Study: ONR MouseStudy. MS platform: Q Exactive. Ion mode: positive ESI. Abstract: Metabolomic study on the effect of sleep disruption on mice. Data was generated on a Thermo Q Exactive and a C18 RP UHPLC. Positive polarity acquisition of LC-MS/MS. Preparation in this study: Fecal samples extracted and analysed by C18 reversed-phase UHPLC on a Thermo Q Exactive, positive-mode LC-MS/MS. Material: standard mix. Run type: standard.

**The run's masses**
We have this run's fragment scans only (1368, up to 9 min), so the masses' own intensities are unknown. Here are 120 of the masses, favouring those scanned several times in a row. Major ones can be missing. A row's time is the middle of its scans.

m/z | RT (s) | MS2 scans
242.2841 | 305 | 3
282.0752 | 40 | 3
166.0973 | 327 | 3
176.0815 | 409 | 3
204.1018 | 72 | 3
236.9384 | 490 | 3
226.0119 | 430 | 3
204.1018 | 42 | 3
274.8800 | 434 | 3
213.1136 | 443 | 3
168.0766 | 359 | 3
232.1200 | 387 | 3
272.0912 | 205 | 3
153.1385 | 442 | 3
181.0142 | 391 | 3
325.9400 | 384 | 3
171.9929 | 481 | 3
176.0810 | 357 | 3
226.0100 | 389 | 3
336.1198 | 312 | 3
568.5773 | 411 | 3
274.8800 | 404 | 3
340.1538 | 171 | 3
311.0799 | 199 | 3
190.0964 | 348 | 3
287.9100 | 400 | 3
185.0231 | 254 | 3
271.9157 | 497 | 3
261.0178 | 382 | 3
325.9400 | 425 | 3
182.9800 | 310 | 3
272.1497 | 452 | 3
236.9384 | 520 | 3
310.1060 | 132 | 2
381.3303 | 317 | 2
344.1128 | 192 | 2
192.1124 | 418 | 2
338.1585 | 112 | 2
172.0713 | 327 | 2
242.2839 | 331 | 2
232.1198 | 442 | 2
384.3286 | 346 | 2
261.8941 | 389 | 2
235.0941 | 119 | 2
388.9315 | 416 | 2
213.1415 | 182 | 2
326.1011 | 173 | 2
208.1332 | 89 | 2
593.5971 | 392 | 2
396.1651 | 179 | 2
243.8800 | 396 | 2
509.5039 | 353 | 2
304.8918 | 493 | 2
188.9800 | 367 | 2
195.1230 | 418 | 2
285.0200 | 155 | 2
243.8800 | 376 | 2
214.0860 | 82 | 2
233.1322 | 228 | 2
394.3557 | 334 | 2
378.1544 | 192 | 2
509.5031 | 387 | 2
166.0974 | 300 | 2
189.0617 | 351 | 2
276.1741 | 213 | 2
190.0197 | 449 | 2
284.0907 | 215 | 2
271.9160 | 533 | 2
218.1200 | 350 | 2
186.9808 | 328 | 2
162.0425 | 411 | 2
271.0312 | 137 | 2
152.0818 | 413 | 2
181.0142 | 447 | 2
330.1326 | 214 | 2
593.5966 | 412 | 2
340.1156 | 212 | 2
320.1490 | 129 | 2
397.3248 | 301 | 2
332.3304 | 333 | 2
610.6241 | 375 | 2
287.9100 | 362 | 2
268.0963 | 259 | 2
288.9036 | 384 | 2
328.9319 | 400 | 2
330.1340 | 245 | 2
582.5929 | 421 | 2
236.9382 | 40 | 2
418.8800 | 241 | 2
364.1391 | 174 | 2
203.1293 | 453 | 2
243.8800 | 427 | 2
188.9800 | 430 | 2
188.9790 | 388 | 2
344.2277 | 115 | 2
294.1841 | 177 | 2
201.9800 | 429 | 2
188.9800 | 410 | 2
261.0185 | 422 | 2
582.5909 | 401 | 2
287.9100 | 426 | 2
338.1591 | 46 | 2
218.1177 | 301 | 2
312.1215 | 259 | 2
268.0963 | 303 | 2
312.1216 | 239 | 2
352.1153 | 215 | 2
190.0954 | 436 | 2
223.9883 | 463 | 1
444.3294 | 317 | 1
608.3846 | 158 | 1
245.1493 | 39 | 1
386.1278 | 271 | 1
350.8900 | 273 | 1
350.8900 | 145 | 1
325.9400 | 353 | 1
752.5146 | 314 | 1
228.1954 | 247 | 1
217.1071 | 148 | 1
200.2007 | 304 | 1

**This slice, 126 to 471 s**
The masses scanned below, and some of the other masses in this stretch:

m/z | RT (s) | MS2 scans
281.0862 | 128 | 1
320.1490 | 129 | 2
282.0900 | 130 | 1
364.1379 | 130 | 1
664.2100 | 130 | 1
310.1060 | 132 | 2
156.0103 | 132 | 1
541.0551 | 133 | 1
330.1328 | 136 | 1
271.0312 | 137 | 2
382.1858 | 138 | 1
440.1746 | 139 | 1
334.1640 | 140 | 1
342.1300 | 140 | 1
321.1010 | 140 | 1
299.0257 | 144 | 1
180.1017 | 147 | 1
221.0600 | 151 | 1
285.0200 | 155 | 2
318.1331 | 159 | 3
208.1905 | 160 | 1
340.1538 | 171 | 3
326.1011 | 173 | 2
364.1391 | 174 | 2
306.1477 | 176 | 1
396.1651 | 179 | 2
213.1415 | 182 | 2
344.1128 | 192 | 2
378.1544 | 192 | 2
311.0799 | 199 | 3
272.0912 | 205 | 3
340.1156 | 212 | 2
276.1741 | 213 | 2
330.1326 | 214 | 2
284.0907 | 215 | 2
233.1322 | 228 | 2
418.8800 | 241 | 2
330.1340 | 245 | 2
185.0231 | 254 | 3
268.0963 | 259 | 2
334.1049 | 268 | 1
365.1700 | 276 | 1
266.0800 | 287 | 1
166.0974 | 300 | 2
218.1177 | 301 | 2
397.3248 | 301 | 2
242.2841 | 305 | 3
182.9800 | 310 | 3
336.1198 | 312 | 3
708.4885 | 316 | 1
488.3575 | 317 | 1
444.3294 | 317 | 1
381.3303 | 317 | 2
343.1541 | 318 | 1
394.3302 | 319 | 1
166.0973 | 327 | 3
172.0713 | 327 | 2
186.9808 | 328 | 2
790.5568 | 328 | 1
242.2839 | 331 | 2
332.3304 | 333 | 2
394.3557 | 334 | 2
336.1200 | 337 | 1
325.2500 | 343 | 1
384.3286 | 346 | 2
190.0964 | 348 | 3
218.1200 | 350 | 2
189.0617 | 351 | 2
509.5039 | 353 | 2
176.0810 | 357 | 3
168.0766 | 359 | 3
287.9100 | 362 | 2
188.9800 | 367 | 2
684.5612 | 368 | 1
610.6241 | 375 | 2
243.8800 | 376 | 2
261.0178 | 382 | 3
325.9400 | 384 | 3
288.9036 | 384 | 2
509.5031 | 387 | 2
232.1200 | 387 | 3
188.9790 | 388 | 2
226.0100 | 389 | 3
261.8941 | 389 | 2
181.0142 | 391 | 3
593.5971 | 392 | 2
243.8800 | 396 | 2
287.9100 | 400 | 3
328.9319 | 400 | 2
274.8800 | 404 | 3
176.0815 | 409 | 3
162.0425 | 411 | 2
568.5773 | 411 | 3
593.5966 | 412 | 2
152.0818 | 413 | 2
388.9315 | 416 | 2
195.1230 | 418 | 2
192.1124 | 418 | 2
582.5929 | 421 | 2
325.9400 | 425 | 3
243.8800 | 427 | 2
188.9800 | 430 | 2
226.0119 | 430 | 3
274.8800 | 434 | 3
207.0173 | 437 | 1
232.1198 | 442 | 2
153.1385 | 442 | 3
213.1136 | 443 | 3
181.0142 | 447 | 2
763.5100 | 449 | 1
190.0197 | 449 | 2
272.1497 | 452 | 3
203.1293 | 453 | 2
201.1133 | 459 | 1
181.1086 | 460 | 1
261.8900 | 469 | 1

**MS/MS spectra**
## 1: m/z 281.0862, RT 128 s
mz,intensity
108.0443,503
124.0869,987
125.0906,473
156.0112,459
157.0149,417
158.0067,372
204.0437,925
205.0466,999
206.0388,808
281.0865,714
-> Fragments with one fitting formula: 124.0869 C6H10N3+, 108.0443 C6H6NO+.

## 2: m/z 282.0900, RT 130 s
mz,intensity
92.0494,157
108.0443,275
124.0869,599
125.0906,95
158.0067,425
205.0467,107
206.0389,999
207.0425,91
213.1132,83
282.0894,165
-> Fragments with one fitting formula: 124.0869 C6H10N3+, 108.0443 C6H6NO+, 92.0494 C6H6N+.

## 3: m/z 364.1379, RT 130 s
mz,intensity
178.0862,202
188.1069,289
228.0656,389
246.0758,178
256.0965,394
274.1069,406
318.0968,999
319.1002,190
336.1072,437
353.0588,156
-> C18H22NO7+; most likely C18H21NO7 as [M+H]+. No structure assigned.
Annotated peaks:
178.0862 C10H12NO2+ loss of C8H10O5
188.1069 C12H14NO+ loss of C6H8O6
228.0656 C13H10NO3+ loss of C5H12O4
246.0758 C13H12NO4+ loss of C5H10O3
256.0965 C15H14NO3+ loss of C3H8O4
274.1069 C15H16NO4+ loss of C3H6O3
318.0968 C16H16NO6+ loss of C2H6O
336.1072 C16H18NO7+ loss of C2H4

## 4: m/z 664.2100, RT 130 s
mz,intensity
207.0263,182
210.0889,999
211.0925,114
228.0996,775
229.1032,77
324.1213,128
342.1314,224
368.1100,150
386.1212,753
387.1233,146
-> Tentative formulas, best first: C26H39N3O15P+, score 0.08.

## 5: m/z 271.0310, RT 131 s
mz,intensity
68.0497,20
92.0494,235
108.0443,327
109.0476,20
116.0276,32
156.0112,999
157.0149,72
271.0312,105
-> Level 2: sulfamethizole | C9H10N4O2S2 | [M+H]+ | Cc1nnc(NS(=O)(=O)c2ccc(N)cc2)s1.
Annotated peaks:
92.0494 C6H6N+ (*c1ccc(N)cc1)
108.0443 C6H6NO+ loss of C3H5N3OS2
116.0276 C3H6N3S+ loss of C6H5NO2S
156.0112 C6H6NO2S+ (*S(=O)(=O)c1ccc(N)cc1)
271.0312 precursor

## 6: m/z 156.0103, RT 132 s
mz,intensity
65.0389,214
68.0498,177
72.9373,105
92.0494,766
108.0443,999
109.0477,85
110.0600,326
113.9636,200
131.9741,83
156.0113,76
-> Sulfanilic acid, Nc1ccc(S(=O)(=O)O)cc1; C6H7NO3S, [M+H-H2O]+. No standard was run. Class: Benzene and substituted derivatives.
Annotated peaks:
65.0389 C5H5+ loss of CHNO2S
68.0498 C4H6N+ loss of C2O2S
92.0494 C6H6N+ (*c1ccc(N)cc1)
108.0443 C6H6NO+ loss of OS
113.9636 C3NO2S+ loss of C3H6
156.0113 precursor
Ranked candidates for C6H7NO3S [M+H-H2O]+:
Sulfanilic acid, Nc1ccc(S(=O)(=O)O)cc1 0.97
not listed 0.03

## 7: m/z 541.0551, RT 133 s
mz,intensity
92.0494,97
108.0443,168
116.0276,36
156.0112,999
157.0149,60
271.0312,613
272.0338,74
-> Comes out with scan 5, and the two masses fit one molecule, C9H10N4O2S2, as [M+H]+ there and [2M+H]+ here. From this scan alone: The ion at 271.0312 would be the monomer if this is a proton-bound dimer. Fragments with one fitting formula: 108.0443 C6H6NO+, 92.0494 C6H6N+.

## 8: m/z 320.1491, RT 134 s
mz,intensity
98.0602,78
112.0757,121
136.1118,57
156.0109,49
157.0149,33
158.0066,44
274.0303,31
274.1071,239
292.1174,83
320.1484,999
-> C17H22NO5+; most likely C17H21NO5 as [M+H]+. No structure assigned.
Annotated peaks:
98.0602 C5H8NO+
112.0757 C6H10NO+
136.1118 C9H14N+ loss of C8H8O5
274.1071 C15H16NO4+ loss of C2H6O
292.1174 C15H18NO5+ loss of C2H4
320.1484 precursor

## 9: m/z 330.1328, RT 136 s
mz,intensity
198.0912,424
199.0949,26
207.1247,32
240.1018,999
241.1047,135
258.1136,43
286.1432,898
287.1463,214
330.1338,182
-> C18H20NO5+; most likely C18H19NO5 as [M+H]+. No structure assigned.
Annotated peaks:
198.0912 C13H12NO+ loss of C5H8O4
240.1018 C15H14NO2+ loss of C3H6O3
258.1136 C15H16NO3+ loss of C3H4O2
286.1432 C17H20NO3+ loss of CO2
330.1338 precursor

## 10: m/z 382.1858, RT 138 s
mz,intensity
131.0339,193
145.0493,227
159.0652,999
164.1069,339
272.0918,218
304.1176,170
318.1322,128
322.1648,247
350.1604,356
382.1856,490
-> Tentative formulas, best first: C19H28NO7+, score 0.65. Under C19H28NO7+: peaks explained: 350.1604 C18H24NO6+, 322.1648 C17H24NO5+, 318.1322 C17H20NO5+, 304.1176 C16H18NO5+, 164.1069 C10H14NO+, 159.0652 C7H11O4+, 145.0493 C6H9O4+, 131.0339 C5H7O4+. Mass differences fit CH4O to 350.1604, C2H4O2 to 322.1648.

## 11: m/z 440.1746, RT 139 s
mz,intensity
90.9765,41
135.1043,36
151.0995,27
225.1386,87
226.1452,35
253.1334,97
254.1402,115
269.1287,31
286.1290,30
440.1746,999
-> Unassigned.

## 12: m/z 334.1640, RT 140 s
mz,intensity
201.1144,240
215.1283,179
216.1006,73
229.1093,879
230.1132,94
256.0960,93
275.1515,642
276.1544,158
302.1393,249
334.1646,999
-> Best ion formula, uncertain: C18H24NO5+.
Annotated peaks:
201.1144 C13H15NO+•
215.1283 C11H19O4+ loss of C7H5NO
229.1093 C14H15NO2+•
256.0960 C15H14NO3+
275.1515 C16H21NO3+•
302.1393 C17H20NO4+ loss of CH4O
334.1646 precursor

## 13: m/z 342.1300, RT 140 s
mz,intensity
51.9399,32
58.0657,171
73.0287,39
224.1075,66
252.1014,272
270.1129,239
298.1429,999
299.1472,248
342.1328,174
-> Best ion formula, uncertain: C17H21NNaO5+. Another ion of the same compound would help confirm this.

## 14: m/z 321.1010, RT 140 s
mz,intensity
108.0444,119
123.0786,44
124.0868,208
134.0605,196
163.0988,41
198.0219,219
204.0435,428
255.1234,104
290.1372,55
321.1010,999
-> Tentative: N4-Acetylsulfamethazine (C14H16N4O3S, [M+H]+), N(=C(C)O)c1ccc(S(=O)(=O)Nc2nc(C)cc(C)n2)cc1, or a close isomer. Compound class: Benzene and substituted derivatives.
Annotated peaks:
123.0786 C6H9N3+•
124.0868 C6H10N3+ loss of C8H7NO3S
134.0605 C8H8NO+ loss of C6H9N3O2S
198.0219 C8H8NO3S+ loss of C6H9N3
204.0435 C6H10N3O3S+ loss of C8H7N
255.1234 C14H15N4O+ loss of H2O2S
321.1010 precursor

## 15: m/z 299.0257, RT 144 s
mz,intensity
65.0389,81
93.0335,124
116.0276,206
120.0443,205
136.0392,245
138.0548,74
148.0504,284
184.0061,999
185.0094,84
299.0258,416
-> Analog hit: sulfamethizole | Cc1nnc(NS(=O)(=O)c2ccc(N)cc2)s1 | [M+H]+ | delta +27.9949 | +CO. 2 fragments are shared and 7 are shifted. So [M+H]+ of C10H10N4O3S2. The formula is firmer than the structure.
Annotated peaks:
65.0389 C5H5+
93.0335 C6H5O+
116.0276 C3H6N3S+ loss of C7H5NO3S
120.0443 C7H6NO+ loss of C3H5N3O2S2
136.0392 C7H6NO2+ loss of C3H5N3OS2
138.0548 C7H8NO2+ loss of C3H3N3OS2
148.0504 C7H6N3O+ loss of C3H5NO2S2
184.0061 C7H6NO3S+ loss of C3H5N3S
299.0258 precursor

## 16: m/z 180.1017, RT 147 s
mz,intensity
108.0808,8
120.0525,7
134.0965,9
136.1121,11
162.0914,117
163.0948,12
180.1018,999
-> C10H14NO2+; most likely C10H13NO2 as [M+H]+. No structure assigned.
Annotated peaks:
108.0808 C7H10N+ loss of C3H4O2
134.0965 C9H12N+ loss of CH2O2
136.1121 C9H14N+ loss of CO2
162.0914 C10H12NO+ loss of H2O
180.1018 precursor

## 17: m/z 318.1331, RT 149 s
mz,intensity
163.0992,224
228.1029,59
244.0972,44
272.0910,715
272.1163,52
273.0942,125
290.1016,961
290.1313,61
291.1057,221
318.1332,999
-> C17H20NO5+; most likely C17H19NO5 as [M+H]+. No structure assigned.
Annotated peaks:
163.0992 C10H13NO+•
228.1029 C14H14NO2+ loss of C3H6O3
244.0972 C14H14NO3+ loss of C3H6O2
272.0910 C15H14NO4+ loss of C2H6O
290.1016 C15H16NO5+ loss of C2H4
318.1332 precursor

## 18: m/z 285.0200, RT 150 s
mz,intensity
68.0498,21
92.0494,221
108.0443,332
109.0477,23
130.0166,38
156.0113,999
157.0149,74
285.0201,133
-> [M+H]+ of Sulfachloropyridazine (C10H9ClN4O2S); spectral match. Nc1ccc(S(=O)(=O)Nc2ccc(Cl)nn2)cc1 Alternative with the same formula: Sulfaclozine (Nc1ccc(S(=O)(=O)Nc2cncc(Cl)n2)cc1).
Annotated peaks:
68.0498 C4H6N+
92.0494 C6H6N+ loss of C4H4ClN3O2S
108.0443 C6H6NO+ loss of C4H4ClN3OS
130.0166 C4H5ClN3+ loss of C6H5NO2S
156.0113 C6H6NO2S+ loss of C4H4ClN3
285.0201 precursor

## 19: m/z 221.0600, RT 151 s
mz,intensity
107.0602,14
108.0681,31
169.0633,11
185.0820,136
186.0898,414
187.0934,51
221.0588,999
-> C10H10ClN4+; most likely C10H9ClN4 as [M+H]+. No structure assigned.
Annotated peaks:
185.0820 C10H9N4+ loss of HCl
186.0898 C10H10N4+•
221.0588 precursor
Ranked candidates for C10H9ClN4 [M+H]+:
4-N-(6-chloropyridazin-3-yl)benzene-1,4-diamine, Nc1ccc(Nc2ccc(Cl)nn2)cc1 0.29
4-N-(5-chloropyrimidin-2-yl)benzene-1,4-diamine, Nc1ccc(Nc2ncc(Cl)cn2)cc1 0.04
Nc1ccc(Nc2nccc(Cl)n2)cc1 (in silico) 0.03
not listed 0.64

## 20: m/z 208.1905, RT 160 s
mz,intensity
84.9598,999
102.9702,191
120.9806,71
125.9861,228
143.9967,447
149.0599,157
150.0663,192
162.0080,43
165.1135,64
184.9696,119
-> Best ion formula, uncertain: C10H26NO3+. This spectrum alone may not be enough to confirm it. Some main peaks are unassigned, so the spectrum may be mixed.

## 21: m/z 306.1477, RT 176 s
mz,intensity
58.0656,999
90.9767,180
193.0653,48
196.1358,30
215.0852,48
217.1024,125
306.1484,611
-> Best ion formula, uncertain: C20H20NO2+.
Annotated peaks:
58.0656 C3H8N+
193.0653 C14H9O+ loss of C6H11NO
215.0852 C17H11+ loss of C3H9NO2
306.1484 precursor

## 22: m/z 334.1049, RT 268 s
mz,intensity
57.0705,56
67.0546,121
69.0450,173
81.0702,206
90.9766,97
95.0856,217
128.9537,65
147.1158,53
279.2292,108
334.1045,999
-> The ion is C18H17NNaO4+. Another ion of the same compound would help confirm this.

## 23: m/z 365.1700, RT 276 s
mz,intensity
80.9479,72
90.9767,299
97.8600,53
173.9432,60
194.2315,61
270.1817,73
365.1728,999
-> Best ion formula, uncertain: C18H25N2O6+.

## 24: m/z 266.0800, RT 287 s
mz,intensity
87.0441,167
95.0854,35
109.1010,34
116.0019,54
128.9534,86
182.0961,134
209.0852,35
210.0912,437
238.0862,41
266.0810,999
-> Best ion formula, uncertain: C16H12NO3+.
Annotated peaks:
182.0961 C13H12N+ loss of C3O3
210.0912 C14H12NO+ loss of C2O2
238.0862 C15H12NO2+ loss of CO
266.0810 precursor

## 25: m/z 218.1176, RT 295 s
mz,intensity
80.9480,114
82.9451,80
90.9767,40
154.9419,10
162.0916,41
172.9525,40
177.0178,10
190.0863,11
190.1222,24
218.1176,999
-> Likely inorganic or metal-containing ion. This scan alone may not settle the call.

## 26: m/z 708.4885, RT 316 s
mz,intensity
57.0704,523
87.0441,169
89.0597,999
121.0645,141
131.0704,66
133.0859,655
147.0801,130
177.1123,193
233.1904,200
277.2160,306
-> [M+NH4]+ of C36H66O12, probably Octoxynol-11, CC(C)(C)CC(C)(C)c1ccc(OCCOCCOCCOCCOCCOCCOCCOCCOCCOCCOCCO)cc1.
Annotated peaks:
57.0704 C4H9+ (*C(C)(C)C)
87.0441 C4H7O2+
89.0597 C4H9O2+ (*CCOCCO)
121.0645 C8H9O+
131.0704 C6H11O3+
133.0859 C6H13O3+ (*CCOCCOCCO)
147.0801 C10H11O+
177.1123 C8H17O4+ (*CCOCCOCCOCCO)
233.1904 C16H25O+ (*CCOc1ccc(C(C)(C)CC(C)(C)C)cc1)
277.2160 C18H29O2+ (*CCOCCOc1ccc(C(C)(C)CC(C)(C)C)cc1)
Ranked candidates for C36H66O12 [M+NH4]+:
Octoxynol-11, CC(C)(C)CC(C)(C)c1ccc(OCCOCCOCCOCCOCCOCCOCCOCCOCCOCCOCCO)cc1 0.76
CCCCCCCCc1ccc(OCCOCCOCCOCCOCCOCCOCCOCCOCCOCCOCCO)cc1 0.03
not listed 0.21

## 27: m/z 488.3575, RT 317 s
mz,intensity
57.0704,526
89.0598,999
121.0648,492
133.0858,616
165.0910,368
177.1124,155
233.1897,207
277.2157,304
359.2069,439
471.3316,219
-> [M+NH4]+ of C26H46O7, probably CC(C)(C)CC(C)(C)c1ccc(OCCOCCOCCOCCOCCOCCO)cc1. Class: Benzene and substituted derivatives.
Annotated peaks:
57.0704 C4H9+ (*C(C)(C)C)
121.0648 C8H9O+
165.0910 C10H13O2+
233.1897 C16H25O+ (*CCOc1ccc(C(C)(C)CC(C)(C)C)cc1)
359.2069 C18H31O7+ (*c1ccc(OCCOCCOCCOCCOCCOCCO)cc1)
471.3316 C26H47O7+ loss of NH3
Ranked candidates for C26H46O7 [M+NH4]+:
CC(C)(C)CC(C)(C)c1ccc(OCCOCCOCCOCCOCCOCCO)cc1 0.77
not listed 0.23

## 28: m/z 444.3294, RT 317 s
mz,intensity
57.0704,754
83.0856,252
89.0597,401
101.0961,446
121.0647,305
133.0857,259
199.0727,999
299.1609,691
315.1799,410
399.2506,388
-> The ion is C24H46NO6+.
Annotated peaks:
57.0704 C4H9+
83.0856 C6H11+
101.0961 C6H13O+
121.0647 C8H9O+
315.1799 C16H27O6+ loss of C8H19N

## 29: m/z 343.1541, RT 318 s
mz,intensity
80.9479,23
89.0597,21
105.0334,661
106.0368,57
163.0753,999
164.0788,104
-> [M+H]+ of C20H22O5; best candidate, uncertain: Di(propylene glycol) dibenzoate, CC(COCC(C)OC(=O)c1ccccc1)OC(=O)c1ccccc1.
Annotated peaks:
105.0334 C7H5O+
163.0753 C10H11O2+ loss of C10H12O3
Ranked candidates for C20H22O5 [M+H]+:
Di(propylene glycol) dibenzoate, CC(COCC(C)OC(=O)c1ccccc1)OC(=O)c1ccccc1 0.61
2-(2-benzoyloxypropoxy)propyl benzoate, CC(COC(=O)c1ccccc1)OCC(C)OC(=O)c1ccccc1 0.11
3-(3-benzoyloxypropoxy)propyl benzoate, O=C(OCCCOCCCOC(=O)c1ccccc1)c1ccccc1 0.10
2-(1-benzoyloxypropan-2-yloxy)propyl benzoate, CC(COC(=O)c1ccccc1)OC(C)COC(=O)c1ccccc1 0.09
not listed 0.09

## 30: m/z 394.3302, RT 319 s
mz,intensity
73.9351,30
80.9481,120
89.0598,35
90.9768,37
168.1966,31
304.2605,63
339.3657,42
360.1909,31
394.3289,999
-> Best ion formula, uncertain: C22H45NNaO3+. Another ion of the same compound would help confirm this.

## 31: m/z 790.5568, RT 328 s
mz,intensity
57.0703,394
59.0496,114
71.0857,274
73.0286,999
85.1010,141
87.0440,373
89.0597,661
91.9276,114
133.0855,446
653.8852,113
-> Fragments with one fitting formula: 89.0597 C4H9O2+, 87.0440 C4H7O2+, 85.1010 C6H13+, 73.0286 C3H5O2+, 71.0857 C5H11+, 59.0496 C3H7O+, 57.0703 C4H9+. Possible markers: 89.0597 (polyethylene glycol unit).

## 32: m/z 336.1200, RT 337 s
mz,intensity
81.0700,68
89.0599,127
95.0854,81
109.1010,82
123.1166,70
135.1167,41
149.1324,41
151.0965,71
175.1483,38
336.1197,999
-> [M+Na]+ of C18H19NO4, probably Coumarin 314, CCOC(=O)c1cc2cc3c4c(c2oc1=O)CCCN4CCC3. Class: Coumarins and derivatives. Another ion of the same compound would help confirm this.
Annotated peaks:
81.0700 C6H9+
95.0854 C7H11+
109.1010 C8H13+
123.1166 C9H15+
135.1167 C10H15+
336.1197 precursor

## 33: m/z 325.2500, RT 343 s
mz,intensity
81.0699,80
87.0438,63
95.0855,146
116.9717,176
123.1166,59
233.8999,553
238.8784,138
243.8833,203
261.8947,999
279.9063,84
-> Fragments with one fitting formula: 123.1166 C9H15+, 95.0855 C7H11+, 87.0438 C4H7O2+, 81.0699 C6H9+.

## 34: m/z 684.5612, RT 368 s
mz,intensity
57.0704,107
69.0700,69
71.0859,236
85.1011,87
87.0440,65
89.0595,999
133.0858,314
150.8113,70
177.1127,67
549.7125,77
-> Tentatively CCCCCCCCCCCCCCCCCCOCCOCCOCCOCCOCCOCCOCCOCCOCCO or a related isomer (C36H74O10, [M+NH4]+). Class: Organooxygen compounds.
Annotated peaks:
57.0704 C4H9+
69.0700 C5H9+
71.0859 C5H11+
85.1011 C6H13+
87.0440 C4H7O2+

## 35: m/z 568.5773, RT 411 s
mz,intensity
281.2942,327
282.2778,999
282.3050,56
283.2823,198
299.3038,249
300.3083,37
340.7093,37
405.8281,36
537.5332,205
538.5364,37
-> Tentative formulas, best first: C35H74N3O2+, score 0.11.

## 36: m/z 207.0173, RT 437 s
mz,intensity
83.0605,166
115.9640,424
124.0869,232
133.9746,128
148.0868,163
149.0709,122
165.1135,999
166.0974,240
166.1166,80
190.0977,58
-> Fragments with one fitting formula: 83.0605 C4H7N2+.

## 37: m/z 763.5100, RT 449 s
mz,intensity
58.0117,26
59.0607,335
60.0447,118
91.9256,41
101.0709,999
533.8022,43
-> Fragments with one fitting formula: 101.0709 C4H9N2O+, 60.0447 C2H6NO+, 59.0607 C2H7N2+.

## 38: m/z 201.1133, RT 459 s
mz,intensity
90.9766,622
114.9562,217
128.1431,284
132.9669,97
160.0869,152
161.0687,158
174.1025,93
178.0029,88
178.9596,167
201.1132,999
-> Best ion formula, uncertain: C11H13N4+. This spectrum alone may not be enough to confirm it.

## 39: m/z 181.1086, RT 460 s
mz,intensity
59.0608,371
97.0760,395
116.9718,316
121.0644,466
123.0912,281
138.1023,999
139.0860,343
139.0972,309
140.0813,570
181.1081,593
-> Best ion formula, uncertain: C8H13N4O+. This spectrum alone may not be enough to confirm it.
Annotated peaks:
59.0608 C2H7N2+ loss of C6H6N2O
97.0760 C5H9N2+ loss of C3H4N2O
123.0912 C7H11N2+ loss of CH2N2O
138.1023 C7H12N3+ loss of HNCO
139.0860 C7H11N2O+ loss of CH2N2
139.0972 C6H11N4+ loss of C2H2O
140.0813 C6H10N3O+ loss of C2H3N
181.1081 precursor

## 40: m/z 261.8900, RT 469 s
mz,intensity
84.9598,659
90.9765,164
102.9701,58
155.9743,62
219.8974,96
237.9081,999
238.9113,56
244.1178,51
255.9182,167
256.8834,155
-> Likely inorganic or metal-containing ion.

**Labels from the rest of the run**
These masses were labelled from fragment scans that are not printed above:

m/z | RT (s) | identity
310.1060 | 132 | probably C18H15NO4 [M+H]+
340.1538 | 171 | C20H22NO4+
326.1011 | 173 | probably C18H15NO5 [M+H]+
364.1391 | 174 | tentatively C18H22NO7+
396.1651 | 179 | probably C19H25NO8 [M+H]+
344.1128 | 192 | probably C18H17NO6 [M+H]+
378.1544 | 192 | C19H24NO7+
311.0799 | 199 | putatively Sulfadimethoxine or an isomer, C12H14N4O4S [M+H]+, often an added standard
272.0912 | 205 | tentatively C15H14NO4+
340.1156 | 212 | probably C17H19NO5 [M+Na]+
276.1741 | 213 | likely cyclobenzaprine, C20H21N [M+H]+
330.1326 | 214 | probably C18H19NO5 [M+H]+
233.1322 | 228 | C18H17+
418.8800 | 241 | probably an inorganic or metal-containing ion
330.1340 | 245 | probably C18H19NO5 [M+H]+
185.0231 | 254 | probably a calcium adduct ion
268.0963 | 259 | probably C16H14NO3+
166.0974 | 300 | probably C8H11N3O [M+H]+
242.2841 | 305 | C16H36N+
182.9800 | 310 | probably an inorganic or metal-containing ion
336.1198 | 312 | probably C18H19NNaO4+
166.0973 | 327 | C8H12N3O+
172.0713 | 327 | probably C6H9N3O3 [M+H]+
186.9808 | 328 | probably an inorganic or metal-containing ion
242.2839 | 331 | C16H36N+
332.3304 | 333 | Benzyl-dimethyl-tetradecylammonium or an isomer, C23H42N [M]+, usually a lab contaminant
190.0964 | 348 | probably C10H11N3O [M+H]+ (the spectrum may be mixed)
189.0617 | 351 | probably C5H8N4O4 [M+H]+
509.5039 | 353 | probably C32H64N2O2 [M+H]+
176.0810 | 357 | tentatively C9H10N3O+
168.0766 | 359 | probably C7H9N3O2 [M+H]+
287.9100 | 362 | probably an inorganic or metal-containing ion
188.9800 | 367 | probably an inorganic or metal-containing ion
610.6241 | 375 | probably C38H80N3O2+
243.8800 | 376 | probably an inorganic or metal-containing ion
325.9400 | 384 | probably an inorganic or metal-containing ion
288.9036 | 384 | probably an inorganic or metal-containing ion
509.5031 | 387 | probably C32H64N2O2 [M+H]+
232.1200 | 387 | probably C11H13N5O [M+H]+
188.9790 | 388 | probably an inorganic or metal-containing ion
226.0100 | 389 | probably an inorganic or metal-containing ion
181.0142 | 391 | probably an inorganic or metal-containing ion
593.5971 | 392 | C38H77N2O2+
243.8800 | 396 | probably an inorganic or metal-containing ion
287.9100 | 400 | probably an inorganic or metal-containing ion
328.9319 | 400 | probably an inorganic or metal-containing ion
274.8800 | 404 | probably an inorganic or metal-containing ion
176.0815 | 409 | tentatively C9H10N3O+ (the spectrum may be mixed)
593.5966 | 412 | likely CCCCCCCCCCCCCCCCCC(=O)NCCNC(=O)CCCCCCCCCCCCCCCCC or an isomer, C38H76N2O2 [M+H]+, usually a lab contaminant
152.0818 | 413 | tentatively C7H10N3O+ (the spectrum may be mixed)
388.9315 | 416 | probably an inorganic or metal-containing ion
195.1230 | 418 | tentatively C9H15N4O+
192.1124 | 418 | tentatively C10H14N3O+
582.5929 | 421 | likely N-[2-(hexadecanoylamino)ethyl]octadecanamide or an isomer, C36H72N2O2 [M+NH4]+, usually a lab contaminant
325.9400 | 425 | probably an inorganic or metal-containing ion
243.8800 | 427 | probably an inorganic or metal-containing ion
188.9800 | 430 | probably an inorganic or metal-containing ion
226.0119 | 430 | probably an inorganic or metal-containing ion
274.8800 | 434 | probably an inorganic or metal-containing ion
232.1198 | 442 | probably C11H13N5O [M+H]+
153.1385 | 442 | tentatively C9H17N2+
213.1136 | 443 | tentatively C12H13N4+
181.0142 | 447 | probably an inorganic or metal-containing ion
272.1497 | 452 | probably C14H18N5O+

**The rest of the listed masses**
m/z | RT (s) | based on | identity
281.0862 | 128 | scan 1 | unknown
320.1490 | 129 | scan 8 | probably C17H21NO5 [M+H]+
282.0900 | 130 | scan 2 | unknown
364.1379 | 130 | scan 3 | probably C18H21NO7 [M+H]+
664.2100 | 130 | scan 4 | unknown
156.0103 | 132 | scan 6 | Sulfanilic acid, C6H7NO3S [M+H-H2O]+, usually a lab contaminant
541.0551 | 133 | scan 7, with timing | probably [2M+H]+ of the molecule that gives 271.0312 (putatively sulfamethizole), often an added standard
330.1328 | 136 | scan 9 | probably C18H19NO5 [M+H]+
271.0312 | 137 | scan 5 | putatively sulfamethizole, C9H10N4O2S2 [M+H]+, often an added standard
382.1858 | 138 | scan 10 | unknown
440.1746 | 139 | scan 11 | unknown
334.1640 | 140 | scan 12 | tentatively C18H24NO5+
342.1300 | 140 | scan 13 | tentatively C17H21NNaO5+
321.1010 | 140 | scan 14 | tentatively N4-Acetylsulfamethazine or an isomer, C14H16N4O3S [M+H]+
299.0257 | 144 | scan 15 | probably C10H10N4O3S2 [M+H]+
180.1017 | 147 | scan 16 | probably C10H13NO2 [M+H]+
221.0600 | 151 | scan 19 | probably C10H9ClN4 [M+H]+
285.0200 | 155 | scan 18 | putatively Sulfachloropyridazine or an isomer, C10H9ClN4O2S [M+H]+, often an added standard
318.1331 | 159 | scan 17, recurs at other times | probably C17H19NO5 [M+H]+ (perhaps background, or a peak's tail)
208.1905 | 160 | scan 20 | tentatively C10H26NO3+ (the spectrum may be mixed)
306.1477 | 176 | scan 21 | tentatively C20H20NO2+
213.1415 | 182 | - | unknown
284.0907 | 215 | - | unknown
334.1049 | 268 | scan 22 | probably C18H17NNaO4+
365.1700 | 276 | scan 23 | tentatively C18H25N2O6+
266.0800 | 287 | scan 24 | tentatively C16H12NO3+
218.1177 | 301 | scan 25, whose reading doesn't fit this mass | unknown
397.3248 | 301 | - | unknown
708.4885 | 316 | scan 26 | likely Octoxynol-11, C36H66O12 [M+NH4]+, usually a lab contaminant
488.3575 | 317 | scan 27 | likely CC(C)(C)CC(C)(C)c1ccc(OCCOCCOCCOCCOCCOCCO)cc1, C26H46O7 [M+NH4]+, usually a lab contaminant
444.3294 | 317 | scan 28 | C24H46NO6+
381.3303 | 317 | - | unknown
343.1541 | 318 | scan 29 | tentatively Di(propylene glycol) dibenzoate, C20H22O5 [M+H]+, usually a lab contaminant
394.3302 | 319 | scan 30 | tentatively C22H45NNaO3+
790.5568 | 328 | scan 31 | unknown
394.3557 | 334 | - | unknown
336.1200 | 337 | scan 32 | likely Coumarin 314, C18H19NO4 [M+Na]+, usually a lab contaminant
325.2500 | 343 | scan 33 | unknown
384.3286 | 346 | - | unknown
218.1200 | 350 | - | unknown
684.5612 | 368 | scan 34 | tentatively CCCCCCCCCCCCCCCCCCOCCOCCOCCOCCOCCOCCOCCOCCOCCO or an isomer, C36H74O10 [M+NH4]+, usually a lab contaminant
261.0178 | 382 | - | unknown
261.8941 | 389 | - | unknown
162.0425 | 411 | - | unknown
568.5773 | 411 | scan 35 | unknown
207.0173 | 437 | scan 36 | unknown
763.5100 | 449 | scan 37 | unknown
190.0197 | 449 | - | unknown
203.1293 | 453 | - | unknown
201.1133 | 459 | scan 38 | tentatively C11H13N4+
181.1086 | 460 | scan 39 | tentatively C8H13N4O+
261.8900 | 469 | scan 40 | probably an inorganic or metal-containing ion

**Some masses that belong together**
- At 137 s, 2 masses probably come from one molecule, putatively sulfamethizole (C9H10N4O2S2), often an added standard: 271.0312 [M+H]+ and 541.0551 [2M+H]+.